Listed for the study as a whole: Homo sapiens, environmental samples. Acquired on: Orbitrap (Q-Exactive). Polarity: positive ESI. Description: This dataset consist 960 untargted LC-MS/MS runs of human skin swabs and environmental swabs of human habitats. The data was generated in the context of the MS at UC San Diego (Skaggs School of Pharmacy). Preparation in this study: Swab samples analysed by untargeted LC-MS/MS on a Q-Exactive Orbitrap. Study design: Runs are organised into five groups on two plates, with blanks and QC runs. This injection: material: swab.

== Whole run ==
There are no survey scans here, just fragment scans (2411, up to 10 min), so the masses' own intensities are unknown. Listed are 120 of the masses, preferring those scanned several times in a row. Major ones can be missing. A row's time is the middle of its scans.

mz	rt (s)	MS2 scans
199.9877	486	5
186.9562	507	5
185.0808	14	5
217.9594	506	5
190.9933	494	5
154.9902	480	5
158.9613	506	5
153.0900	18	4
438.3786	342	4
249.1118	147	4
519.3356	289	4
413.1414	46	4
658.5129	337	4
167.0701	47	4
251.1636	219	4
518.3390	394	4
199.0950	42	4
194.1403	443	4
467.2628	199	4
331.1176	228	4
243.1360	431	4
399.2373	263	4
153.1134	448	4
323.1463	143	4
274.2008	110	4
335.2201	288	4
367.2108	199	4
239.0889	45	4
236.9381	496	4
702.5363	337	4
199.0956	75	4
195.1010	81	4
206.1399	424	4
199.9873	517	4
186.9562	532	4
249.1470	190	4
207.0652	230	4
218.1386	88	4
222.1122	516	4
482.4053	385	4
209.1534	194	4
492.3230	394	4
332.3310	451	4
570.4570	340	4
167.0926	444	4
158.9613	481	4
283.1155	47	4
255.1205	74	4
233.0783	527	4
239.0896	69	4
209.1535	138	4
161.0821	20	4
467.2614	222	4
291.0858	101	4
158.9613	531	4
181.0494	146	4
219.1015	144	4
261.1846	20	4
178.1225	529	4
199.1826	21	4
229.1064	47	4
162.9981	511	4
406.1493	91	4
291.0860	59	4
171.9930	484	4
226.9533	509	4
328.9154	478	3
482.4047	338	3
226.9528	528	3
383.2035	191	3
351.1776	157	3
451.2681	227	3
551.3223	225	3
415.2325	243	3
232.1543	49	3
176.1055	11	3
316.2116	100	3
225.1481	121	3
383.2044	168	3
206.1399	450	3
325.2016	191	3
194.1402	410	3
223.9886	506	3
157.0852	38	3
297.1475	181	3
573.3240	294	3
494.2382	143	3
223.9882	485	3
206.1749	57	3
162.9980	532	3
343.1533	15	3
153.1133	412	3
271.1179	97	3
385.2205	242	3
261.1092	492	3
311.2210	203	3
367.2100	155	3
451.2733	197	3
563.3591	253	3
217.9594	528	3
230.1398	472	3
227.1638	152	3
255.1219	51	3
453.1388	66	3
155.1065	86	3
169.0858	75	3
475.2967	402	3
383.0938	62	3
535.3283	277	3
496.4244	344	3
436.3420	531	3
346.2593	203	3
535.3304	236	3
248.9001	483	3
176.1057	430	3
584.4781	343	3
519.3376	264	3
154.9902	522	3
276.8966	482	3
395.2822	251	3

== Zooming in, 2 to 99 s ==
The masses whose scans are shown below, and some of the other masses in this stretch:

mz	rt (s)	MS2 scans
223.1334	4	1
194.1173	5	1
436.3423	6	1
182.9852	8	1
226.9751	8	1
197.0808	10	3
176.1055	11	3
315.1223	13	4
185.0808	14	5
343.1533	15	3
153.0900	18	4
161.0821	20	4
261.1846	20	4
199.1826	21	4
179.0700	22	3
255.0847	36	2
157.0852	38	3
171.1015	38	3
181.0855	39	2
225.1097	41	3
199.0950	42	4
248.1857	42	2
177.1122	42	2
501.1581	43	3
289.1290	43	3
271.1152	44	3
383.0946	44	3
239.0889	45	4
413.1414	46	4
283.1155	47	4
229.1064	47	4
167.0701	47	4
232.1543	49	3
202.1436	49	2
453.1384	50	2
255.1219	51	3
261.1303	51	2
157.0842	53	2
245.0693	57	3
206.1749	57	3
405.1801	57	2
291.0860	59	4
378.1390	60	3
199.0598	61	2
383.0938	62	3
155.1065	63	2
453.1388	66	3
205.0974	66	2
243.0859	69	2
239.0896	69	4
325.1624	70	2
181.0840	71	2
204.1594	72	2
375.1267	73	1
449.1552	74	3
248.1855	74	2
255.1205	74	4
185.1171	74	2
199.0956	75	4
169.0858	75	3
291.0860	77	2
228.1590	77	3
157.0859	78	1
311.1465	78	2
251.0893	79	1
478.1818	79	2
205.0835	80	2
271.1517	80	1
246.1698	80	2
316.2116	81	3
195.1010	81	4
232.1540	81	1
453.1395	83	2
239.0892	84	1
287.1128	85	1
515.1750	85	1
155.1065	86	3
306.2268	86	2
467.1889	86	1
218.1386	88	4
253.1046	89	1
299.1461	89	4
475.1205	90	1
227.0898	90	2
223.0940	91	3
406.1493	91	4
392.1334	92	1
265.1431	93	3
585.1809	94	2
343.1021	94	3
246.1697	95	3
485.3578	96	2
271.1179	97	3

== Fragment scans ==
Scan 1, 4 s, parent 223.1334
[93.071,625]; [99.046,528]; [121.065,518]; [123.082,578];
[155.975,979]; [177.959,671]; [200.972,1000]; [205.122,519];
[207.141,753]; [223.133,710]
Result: Neutral losses: H2O to 205.122. By mass alone: 121.065 C8H9O+.

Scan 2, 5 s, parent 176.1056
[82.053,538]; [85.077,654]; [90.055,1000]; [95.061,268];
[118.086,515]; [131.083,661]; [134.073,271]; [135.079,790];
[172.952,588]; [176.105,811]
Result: Neutral losses: CH3NO to 131.083.

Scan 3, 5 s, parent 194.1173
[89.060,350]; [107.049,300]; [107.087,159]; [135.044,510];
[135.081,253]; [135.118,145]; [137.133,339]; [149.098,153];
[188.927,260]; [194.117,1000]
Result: Ion formula C11H16NO2+; adduct and structure open.

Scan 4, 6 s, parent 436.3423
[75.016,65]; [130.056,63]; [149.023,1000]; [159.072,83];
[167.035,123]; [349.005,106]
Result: Best ion formula, uncertain: C26H46NO4+. Likely class: Benzene and substituted derivatives.
Candidates for C26H42O4 [M+NH4]+, with the chance of each:
17% Dinonyl phthalate, CCCCCCCCCOC(=O)c1ccccc1C(=O)OCCCCCCCCC
7% 2-octadecoxycarbonylbenzoic acid, CCCCCCCCCCCCCCCCCCOC(=O)c1ccccc1C(=O)O
4% 2-(16-methylheptadecan-7-yloxycarbonyl)benzoic acid, CCCCCCC(CCCCCCCCC(C)C)OC(=O)c1ccccc1C(=O)O
4% 2-(2-methylheptadecan-4-yloxycarbonyl)benzoic acid, CCCCCCCCCCCCCC(CC(C)C)OC(=O)c1ccccc1C(=O)O
4% Octyl decyl phthalate, CCCCCCCCCCOC(=O)c1ccccc1C(=O)OCCCCCCCC
64% not listed
Assigned peaks:
m/z 149.023 C8H5O3+

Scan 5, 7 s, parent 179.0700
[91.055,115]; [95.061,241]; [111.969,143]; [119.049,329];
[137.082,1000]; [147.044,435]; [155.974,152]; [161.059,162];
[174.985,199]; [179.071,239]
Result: Ion formula C10H11O3+; adduct and structure open. This scan alone may not settle the call. Much of the strong signal is not assigned to this ion.

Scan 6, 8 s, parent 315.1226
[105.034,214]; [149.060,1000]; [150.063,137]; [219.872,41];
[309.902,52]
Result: [M+H]+ of C18H18O5; probably Diethylene glycol dibenzoate, O=C(OCCOCCOC(=O)c1ccccc1)c1ccccc1 or a near isomer.
Candidates for C18H18O5 [M+H]+, with the chance of each:
42% Diethylene glycol dibenzoate, O=C(OCCOCCOC(=O)c1ccccc1)c1ccccc1
58% not listed
Assigned peaks:
m/z 149.060 C9H9O2+ (loss of C9H10O3)
m/z 105.034 C7H5O+

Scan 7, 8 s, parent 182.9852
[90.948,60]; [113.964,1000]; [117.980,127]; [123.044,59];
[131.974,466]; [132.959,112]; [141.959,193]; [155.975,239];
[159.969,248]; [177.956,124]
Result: Likely inorganic or metal-containing ion.

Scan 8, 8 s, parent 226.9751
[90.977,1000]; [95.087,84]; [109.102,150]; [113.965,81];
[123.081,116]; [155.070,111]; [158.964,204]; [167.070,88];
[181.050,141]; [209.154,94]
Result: Likely inorganic or metal-containing ion. This scan alone may not settle the call.

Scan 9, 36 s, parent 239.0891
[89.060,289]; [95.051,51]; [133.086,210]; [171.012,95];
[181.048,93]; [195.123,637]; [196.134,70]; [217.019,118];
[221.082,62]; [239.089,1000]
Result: Ion formula C10H16NaO5+; adduct and structure open. This scan alone may not settle the call.

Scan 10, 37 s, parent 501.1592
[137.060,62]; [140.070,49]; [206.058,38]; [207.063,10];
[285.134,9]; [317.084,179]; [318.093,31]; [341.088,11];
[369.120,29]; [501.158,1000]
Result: [M+Na]+ of C20H30O13; a weak lead is COc1cc(OC)c(OC2OC(COC3OCC(O)(CO)C3O)C(O)C(O)C2O)c(OC)c1 or something close to it. Likely class: Organooxygen compounds.
Assigned peaks:
m/z 501.158 C20H30NaO13+ (precursor)
m/z 317.084 C11H18NaO9+ (loss of C9H12O4)
m/z 285.134 C14H21O6+
m/z 206.058 C11H10O4+•
m/z 137.060 C8H9O2+

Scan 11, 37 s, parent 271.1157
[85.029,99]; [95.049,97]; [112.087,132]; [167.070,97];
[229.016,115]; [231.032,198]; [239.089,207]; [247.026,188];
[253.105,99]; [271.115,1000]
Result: Neutral losses: H2O to 253.105, CH4O to 239.089. By mass alone: 112.087 C5H10N3+, 95.049 C6H7O+, 85.029 C4H5O2+.

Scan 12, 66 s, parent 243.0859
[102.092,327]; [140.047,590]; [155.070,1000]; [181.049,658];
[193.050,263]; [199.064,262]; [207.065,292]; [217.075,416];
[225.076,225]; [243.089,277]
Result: [M+H]+ of C11H14O6; best candidate, uncertain: 2,3-dihydroxy-1-(4-hydroxy-3,5-dimethoxyphenyl)propan-1-one, COc1cc(C(=O)C(O)CO)cc(OC)c1O.
Candidates for C11H14O6 [M+H]+, with the chance of each:
58% 2,3-dihydroxy-1-(4-hydroxy-3,5-dimethoxyphenyl)propan-1-one, COc1cc(C(=O)C(O)CO)cc(OC)c1O
4% methyl 2-hydroxy-2-(4-hydroxy-3,5-dimethoxyphenyl)acetate, COC(=O)C(O)c1cc(OC)c(O)c(OC)c1
3% syringylglycerol, COc1cc(C(=O)OCCO)cc(OC)c1O
35% not listed
Assigned peaks:
m/z 243.089 C11H15O6+ (precursor)
m/z 225.076 C11H13O5+ (loss of H2O)
m/z 207.065 C11H11O4+ (loss of 2 H2O)
m/z 193.050 C10H9O4+
m/z 181.049 C9H9O4+ (loss of C2H6O2)
m/z 155.070 C8H11O3+ (loss of C3H4O3)
m/z 140.047 C7H8O3+•

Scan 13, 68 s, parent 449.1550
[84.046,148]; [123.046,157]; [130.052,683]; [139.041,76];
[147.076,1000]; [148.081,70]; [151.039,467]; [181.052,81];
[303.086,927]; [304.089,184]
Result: C21H25N2O9+; most likely C21H24N2O9 as [M+H]+. No structure assigned.
Candidates for C21H24N2O9 [M+H]+, with the chance of each:
15% NC(=O)CCC(NCc1c(O)cc(O)c2c1OC(c1ccc(O)c(O)c1)C(O)C2)C(=O)O (in silico)
85% not listed
Assigned peaks:
m/z 303.086 C16H15O6+ (loss of C5H10N2O3)
m/z 151.039 C8H7O3+
m/z 147.076 C5H11N2O3+
m/z 130.052 C8H6N2+•

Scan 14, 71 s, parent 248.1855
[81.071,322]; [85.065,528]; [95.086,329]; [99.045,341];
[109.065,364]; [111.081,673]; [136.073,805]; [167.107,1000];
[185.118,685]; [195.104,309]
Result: Best ion formula, uncertain: C12H26NO4+.
Assigned peaks:
m/z 185.118 C10H17O3+
m/z 167.107 C10H15O2+
m/z 111.081 C7H11O+
m/z 109.065 C7H9O+
m/z 99.045 C5H7O2+
m/z 95.086 C7H11+
m/z 85.065 C5H9O+ (loss of C7H17NO3)

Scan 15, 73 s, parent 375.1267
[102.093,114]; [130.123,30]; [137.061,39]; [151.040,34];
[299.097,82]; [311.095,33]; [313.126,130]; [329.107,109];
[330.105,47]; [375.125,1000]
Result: Neutral losses: CH3NO to 330.105. By mass alone: 130.123 C7H16NO+.

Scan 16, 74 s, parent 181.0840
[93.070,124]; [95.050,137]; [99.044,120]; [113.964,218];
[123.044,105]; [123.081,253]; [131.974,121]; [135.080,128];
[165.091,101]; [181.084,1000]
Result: Best ion formula, uncertain: C8H14NaO3+. The call may need more than this one scan.
Assigned peaks:
m/z 181.084 C8H14NaO3+ (precursor)
m/z 99.044 C5H7O2+ (loss of C3H7NaO)
m/z 95.050 C6H7O+
m/z 93.070 C7H9+

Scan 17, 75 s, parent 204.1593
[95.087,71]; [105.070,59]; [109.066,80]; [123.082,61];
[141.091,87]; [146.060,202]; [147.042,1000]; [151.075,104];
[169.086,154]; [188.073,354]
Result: Best ion formula, uncertain: C10H22NO3+. This scan alone may not settle the call. Much of the strong signal is not assigned to this ion.

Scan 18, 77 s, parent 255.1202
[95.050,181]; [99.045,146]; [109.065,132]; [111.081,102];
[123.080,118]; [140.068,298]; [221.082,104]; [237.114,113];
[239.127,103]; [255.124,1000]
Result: By mass alone: 111.081 C7H11O+, 99.045 C5H7O2+.

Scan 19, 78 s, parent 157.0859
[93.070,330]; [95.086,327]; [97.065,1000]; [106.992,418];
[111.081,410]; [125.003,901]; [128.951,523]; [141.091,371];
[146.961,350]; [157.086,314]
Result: C8H13O3+; most likely C8H12O3 as [M+H]+. No structure assigned.

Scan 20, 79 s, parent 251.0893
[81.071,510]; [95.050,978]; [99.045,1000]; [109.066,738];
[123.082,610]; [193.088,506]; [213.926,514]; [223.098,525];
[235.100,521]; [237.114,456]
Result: Ion formula C11H16NaO5+; adduct and structure open. This ion alone may not settle the call.

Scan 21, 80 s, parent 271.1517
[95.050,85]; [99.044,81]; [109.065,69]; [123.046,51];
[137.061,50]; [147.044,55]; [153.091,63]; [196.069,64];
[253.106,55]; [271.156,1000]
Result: No confident match or formula.

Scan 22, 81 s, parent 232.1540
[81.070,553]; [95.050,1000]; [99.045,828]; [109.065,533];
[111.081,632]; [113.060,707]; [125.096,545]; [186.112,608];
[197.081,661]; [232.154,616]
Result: Ion formula C11H22NO4+; adduct and structure open.

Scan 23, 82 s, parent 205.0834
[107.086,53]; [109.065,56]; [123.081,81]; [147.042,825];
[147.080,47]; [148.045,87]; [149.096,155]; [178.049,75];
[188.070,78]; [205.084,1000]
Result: Best ion formula, uncertain: C10H14NaO3+.
Assigned peaks:
m/z 205.084 C10H14NaO3+ (precursor)
m/z 147.080 C10H11O+
m/z 147.042 C7H8NaO2+ (loss of C3H6O)
m/z 109.065 C7H9O+ (loss of C3H5NaO2)
m/z 107.086 C8H11+ (loss of C2H3NaO3)

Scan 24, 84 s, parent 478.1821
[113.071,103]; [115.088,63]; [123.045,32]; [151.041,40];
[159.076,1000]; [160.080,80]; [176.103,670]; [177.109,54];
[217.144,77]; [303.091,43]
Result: By mass alone: 159.076 C6H11N2O3+, 113.071 C5H9N2O+.

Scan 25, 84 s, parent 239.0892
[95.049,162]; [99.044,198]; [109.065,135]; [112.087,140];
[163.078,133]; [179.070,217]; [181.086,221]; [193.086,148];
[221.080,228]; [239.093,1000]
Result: Best ion formula, uncertain: C12H15O5+.
Assigned peaks:
m/z 239.093 C12H15O5+ (precursor)
m/z 221.080 C12H13O4+ (loss of H2O)
m/z 193.086 C11H13O3+ (loss of CH2O2)
m/z 181.086 C10H13O3+ (loss of C2H2O2)
m/z 179.070 C10H11O3+ (loss of C2H4O2)
m/z 109.065 C7H9O+ (loss of C5H6O4)
m/z 99.044 C5H7O2+ (loss of C7H8O3)
m/z 95.049 C6H7O+ (loss of C6H8O4)

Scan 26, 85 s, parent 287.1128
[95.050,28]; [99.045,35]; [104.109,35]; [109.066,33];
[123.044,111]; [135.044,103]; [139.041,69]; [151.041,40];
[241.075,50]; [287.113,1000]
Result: Best ion formula, uncertain: C13H19O7+.

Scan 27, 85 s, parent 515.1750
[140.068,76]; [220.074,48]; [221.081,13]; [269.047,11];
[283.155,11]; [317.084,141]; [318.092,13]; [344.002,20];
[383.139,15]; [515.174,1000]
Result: Best ion formula, uncertain: C21H32NaO13+. This scan alone may not settle the call.
Candidates for C21H32O13 [M+Na]+, with the chance of each:
20% COc1cc(COC2OC(COC3OCC(O)(CO)C3O)C(O)C(O)C2O)cc(OC)c1OC
80% not listed
Assigned peaks:
m/z 515.174 C21H32NaO13+ (precursor)
m/z 317.084 C11H18NaO9+ (loss of C10H14O4)
m/z 283.155 C15H23O5+
m/z 269.047 C6H14NaO10+
m/z 221.081 C12H13O4+
m/z 220.074 C12H12O4+•

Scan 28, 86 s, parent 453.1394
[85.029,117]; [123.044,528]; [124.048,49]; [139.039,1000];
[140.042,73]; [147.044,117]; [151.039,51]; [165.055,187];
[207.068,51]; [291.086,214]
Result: [M+H]+ of C21H24O11; a weak lead is Catechin 7-O-glucopyranoside, OCC1OC(Oc2cc(O)c3c(c2)OC(c2ccc(O)c(O)c2)C(O)C3)C(O)C(O)C1O or something close to it. Likely class: Flavonoids.
Assigned peaks:
m/z 291.086 C15H15O6+ (loss of C6H10O5)
m/z 165.055 C9H9O3+
m/z 151.039 C8H7O3+
m/z 147.044 C9H7O2+
m/z 139.039 C7H7O3+
m/z 123.044 C7H7O2+
m/z 85.029 C4H5O2+

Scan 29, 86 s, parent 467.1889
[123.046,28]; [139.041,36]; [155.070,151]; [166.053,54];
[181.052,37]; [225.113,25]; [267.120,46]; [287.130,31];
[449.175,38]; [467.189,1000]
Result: Best ion formula, uncertain: C21H32NaO10+. This scan alone may not settle the call.

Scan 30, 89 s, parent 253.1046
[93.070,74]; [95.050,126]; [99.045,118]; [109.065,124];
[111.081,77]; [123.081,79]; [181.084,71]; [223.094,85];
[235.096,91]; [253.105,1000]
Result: Best ion formula, uncertain: C11H18NaO5+.

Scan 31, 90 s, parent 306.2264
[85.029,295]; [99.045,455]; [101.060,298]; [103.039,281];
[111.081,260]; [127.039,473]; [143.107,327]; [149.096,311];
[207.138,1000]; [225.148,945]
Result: By mass alone: 143.107 C8H15O2+, 103.039 C4H7O3+, 101.060 C5H9O2+, 99.045 C5H7O2+, 85.029 C4H5O2+.

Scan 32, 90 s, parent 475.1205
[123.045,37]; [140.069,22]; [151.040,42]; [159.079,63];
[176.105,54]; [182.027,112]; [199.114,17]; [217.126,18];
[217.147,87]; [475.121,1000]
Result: Ion formula C21H24NaO11+; adduct and structure open. This ion alone may not settle the call.

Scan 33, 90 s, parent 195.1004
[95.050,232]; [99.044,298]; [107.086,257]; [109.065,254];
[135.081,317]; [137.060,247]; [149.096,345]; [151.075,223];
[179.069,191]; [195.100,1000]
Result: By mass alone: 109.065 C7H9O+, 107.086 C8H11+, 99.044 C5H7O2+, 95.050 C6H7O+.

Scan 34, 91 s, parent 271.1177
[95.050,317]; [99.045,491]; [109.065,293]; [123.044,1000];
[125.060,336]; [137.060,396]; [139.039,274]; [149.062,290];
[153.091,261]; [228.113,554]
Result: Neutral losses: HNCO to 228.113, C6H10O4 to 125.060, C6H10O5 to 109.065. By mass alone: 139.039 C7H7O3+, 125.060 C7H9O2+, 123.044 C7H7O2+, 109.065 C7H9O+, 99.045 C5H7O2+, 95.050 C6H7O+.

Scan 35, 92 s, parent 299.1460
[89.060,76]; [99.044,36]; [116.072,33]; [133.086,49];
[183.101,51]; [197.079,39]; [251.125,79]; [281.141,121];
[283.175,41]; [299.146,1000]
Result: By mass alone: 99.044 C5H7O2+, 89.060 C4H9O2+. Commonly read as 89.060 (polyethylene glycol unit), though other structures fit.

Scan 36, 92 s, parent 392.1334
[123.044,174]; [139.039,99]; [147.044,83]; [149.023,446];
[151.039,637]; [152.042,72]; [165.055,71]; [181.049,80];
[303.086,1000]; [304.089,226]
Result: C19H22NO8+; most likely C19H18O8 as [M+NH4]+. No structure assigned.
Assigned peaks:
m/z 303.086 C16H15O6+ (loss of C3H7NO2)
m/z 181.049 C9H9O4+
m/z 165.055 C9H9O3+
m/z 151.039 C8H7O3+
m/z 149.023 C8H5O3+
m/z 147.044 C9H7O2+
m/z 139.039 C7H7O3+
m/z 123.044 C7H7O2+

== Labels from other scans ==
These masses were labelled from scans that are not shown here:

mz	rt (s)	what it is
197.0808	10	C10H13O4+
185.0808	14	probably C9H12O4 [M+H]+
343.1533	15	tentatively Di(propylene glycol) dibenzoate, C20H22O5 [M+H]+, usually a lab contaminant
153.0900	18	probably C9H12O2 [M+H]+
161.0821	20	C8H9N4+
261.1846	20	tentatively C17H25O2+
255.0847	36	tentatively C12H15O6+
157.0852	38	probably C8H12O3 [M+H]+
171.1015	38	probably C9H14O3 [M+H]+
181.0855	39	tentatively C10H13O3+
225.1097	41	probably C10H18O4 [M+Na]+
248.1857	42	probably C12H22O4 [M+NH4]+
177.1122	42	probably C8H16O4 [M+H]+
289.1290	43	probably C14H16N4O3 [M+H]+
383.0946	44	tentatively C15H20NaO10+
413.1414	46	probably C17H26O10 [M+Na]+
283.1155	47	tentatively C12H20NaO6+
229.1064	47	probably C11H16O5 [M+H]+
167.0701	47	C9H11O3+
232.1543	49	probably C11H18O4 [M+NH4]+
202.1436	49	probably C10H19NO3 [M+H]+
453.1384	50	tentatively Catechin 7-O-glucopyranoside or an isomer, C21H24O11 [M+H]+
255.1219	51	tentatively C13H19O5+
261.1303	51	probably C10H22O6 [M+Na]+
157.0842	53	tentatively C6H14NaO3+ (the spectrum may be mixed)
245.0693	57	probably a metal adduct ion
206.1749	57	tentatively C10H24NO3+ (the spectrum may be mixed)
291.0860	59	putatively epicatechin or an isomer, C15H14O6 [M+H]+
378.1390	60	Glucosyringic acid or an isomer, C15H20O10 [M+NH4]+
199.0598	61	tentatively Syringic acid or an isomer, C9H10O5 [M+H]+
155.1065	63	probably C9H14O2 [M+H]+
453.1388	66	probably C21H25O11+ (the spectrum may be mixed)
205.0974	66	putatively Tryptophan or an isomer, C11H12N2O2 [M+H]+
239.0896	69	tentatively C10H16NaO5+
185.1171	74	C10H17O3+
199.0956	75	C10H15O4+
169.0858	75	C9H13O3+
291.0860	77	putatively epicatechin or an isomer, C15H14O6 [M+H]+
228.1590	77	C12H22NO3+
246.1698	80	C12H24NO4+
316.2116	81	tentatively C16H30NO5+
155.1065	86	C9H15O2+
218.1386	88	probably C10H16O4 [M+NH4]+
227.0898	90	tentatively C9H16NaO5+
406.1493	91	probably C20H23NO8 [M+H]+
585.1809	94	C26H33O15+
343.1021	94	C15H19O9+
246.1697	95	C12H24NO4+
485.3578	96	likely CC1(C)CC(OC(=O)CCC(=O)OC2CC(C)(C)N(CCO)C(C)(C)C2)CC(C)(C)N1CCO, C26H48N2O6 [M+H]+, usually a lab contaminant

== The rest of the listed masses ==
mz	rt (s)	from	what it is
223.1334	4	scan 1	unknown
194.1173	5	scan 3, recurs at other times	probably C11H16NO2+ (perhaps background, or a peak's tail)
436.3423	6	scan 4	tentatively C26H46NO4+
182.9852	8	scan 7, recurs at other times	probably an inorganic or metal-containing ion (perhaps background, or a peak's tail)
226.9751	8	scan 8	probably an inorganic or metal-containing ion
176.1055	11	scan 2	unknown
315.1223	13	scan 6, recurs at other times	likely Diethylene glycol dibenzoate or an isomer, C18H18O5 [M+H]+, usually a lab contaminant (perhaps background, or a peak's tail)
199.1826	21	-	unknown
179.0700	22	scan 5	probably C10H11O3+ (the spectrum may be mixed)
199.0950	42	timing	probably [M+Na]+ of the molecule that gives 177.1122 (C8H16O4)
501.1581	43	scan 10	tentatively COc1cc(OC)c(OC2OC(COC3OCC(O)(CO)C3O)C(O)C(O)C2O)c(OC)c1 or an isomer, C20H30O13 [M+Na]+
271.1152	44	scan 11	unknown
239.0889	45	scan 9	probably C10H16NaO5+
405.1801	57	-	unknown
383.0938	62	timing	probably [M+Na]+ of the molecule that gives 378.1390 (Glucosyringic acid or an isomer)
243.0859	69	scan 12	tentatively 2,3-dihydroxy-1-(4-hydroxy-3,5-dimethoxyphenyl)propan-1-one, C11H14O6 [M+H]+
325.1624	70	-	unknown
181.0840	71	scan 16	tentatively C8H14NaO3+
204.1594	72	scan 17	tentatively C10H22NO3+ (the spectrum may be mixed)
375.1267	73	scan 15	unknown
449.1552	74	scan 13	probably C21H24N2O9 [M+H]+
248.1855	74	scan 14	tentatively C12H26NO4+
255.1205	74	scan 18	unknown
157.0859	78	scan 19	probably C8H12O3 [M+H]+
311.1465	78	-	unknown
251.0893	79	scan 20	probably C11H16NaO5+
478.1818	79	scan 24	unknown
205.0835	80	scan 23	tentatively C10H14NaO3+
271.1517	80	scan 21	unknown
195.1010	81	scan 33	unknown
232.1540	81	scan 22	probably C11H22NO4+
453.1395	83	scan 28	tentatively Catechin 7-O-glucopyranoside or an isomer, C21H24O11 [M+H]+
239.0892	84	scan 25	tentatively C12H15O5+
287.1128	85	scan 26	tentatively C13H19O7+
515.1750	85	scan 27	tentatively C21H32NaO13+
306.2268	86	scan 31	unknown
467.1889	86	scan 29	tentatively C21H32NaO10+
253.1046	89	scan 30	tentatively C11H18NaO5+
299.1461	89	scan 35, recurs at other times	unknown (perhaps background, or a peak's tail)
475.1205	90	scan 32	probably C21H24NaO11+
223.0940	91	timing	probably [M+Na]+ of the molecule that gives 218.1386 (C10H16O4)
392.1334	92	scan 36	probably C19H18O8 [M+NH4]+
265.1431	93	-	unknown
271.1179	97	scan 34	unknown

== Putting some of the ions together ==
- At 42 s, 2 masses probably come from one molecule, C8H16O4: 177.1122 [M+H]+ and 199.0950 [M+Na]+.
- At 60 s, 2 masses probably come from one molecule, Glucosyringic acid or an isomer (C15H20O10): 378.1390 [M+NH4]+ and 383.0938 [M+Na]+.
- At 88 s, 2 masses probably come from one molecule, C10H16O4: 218.1386 [M+NH4]+ and 223.0940 [M+Na]+.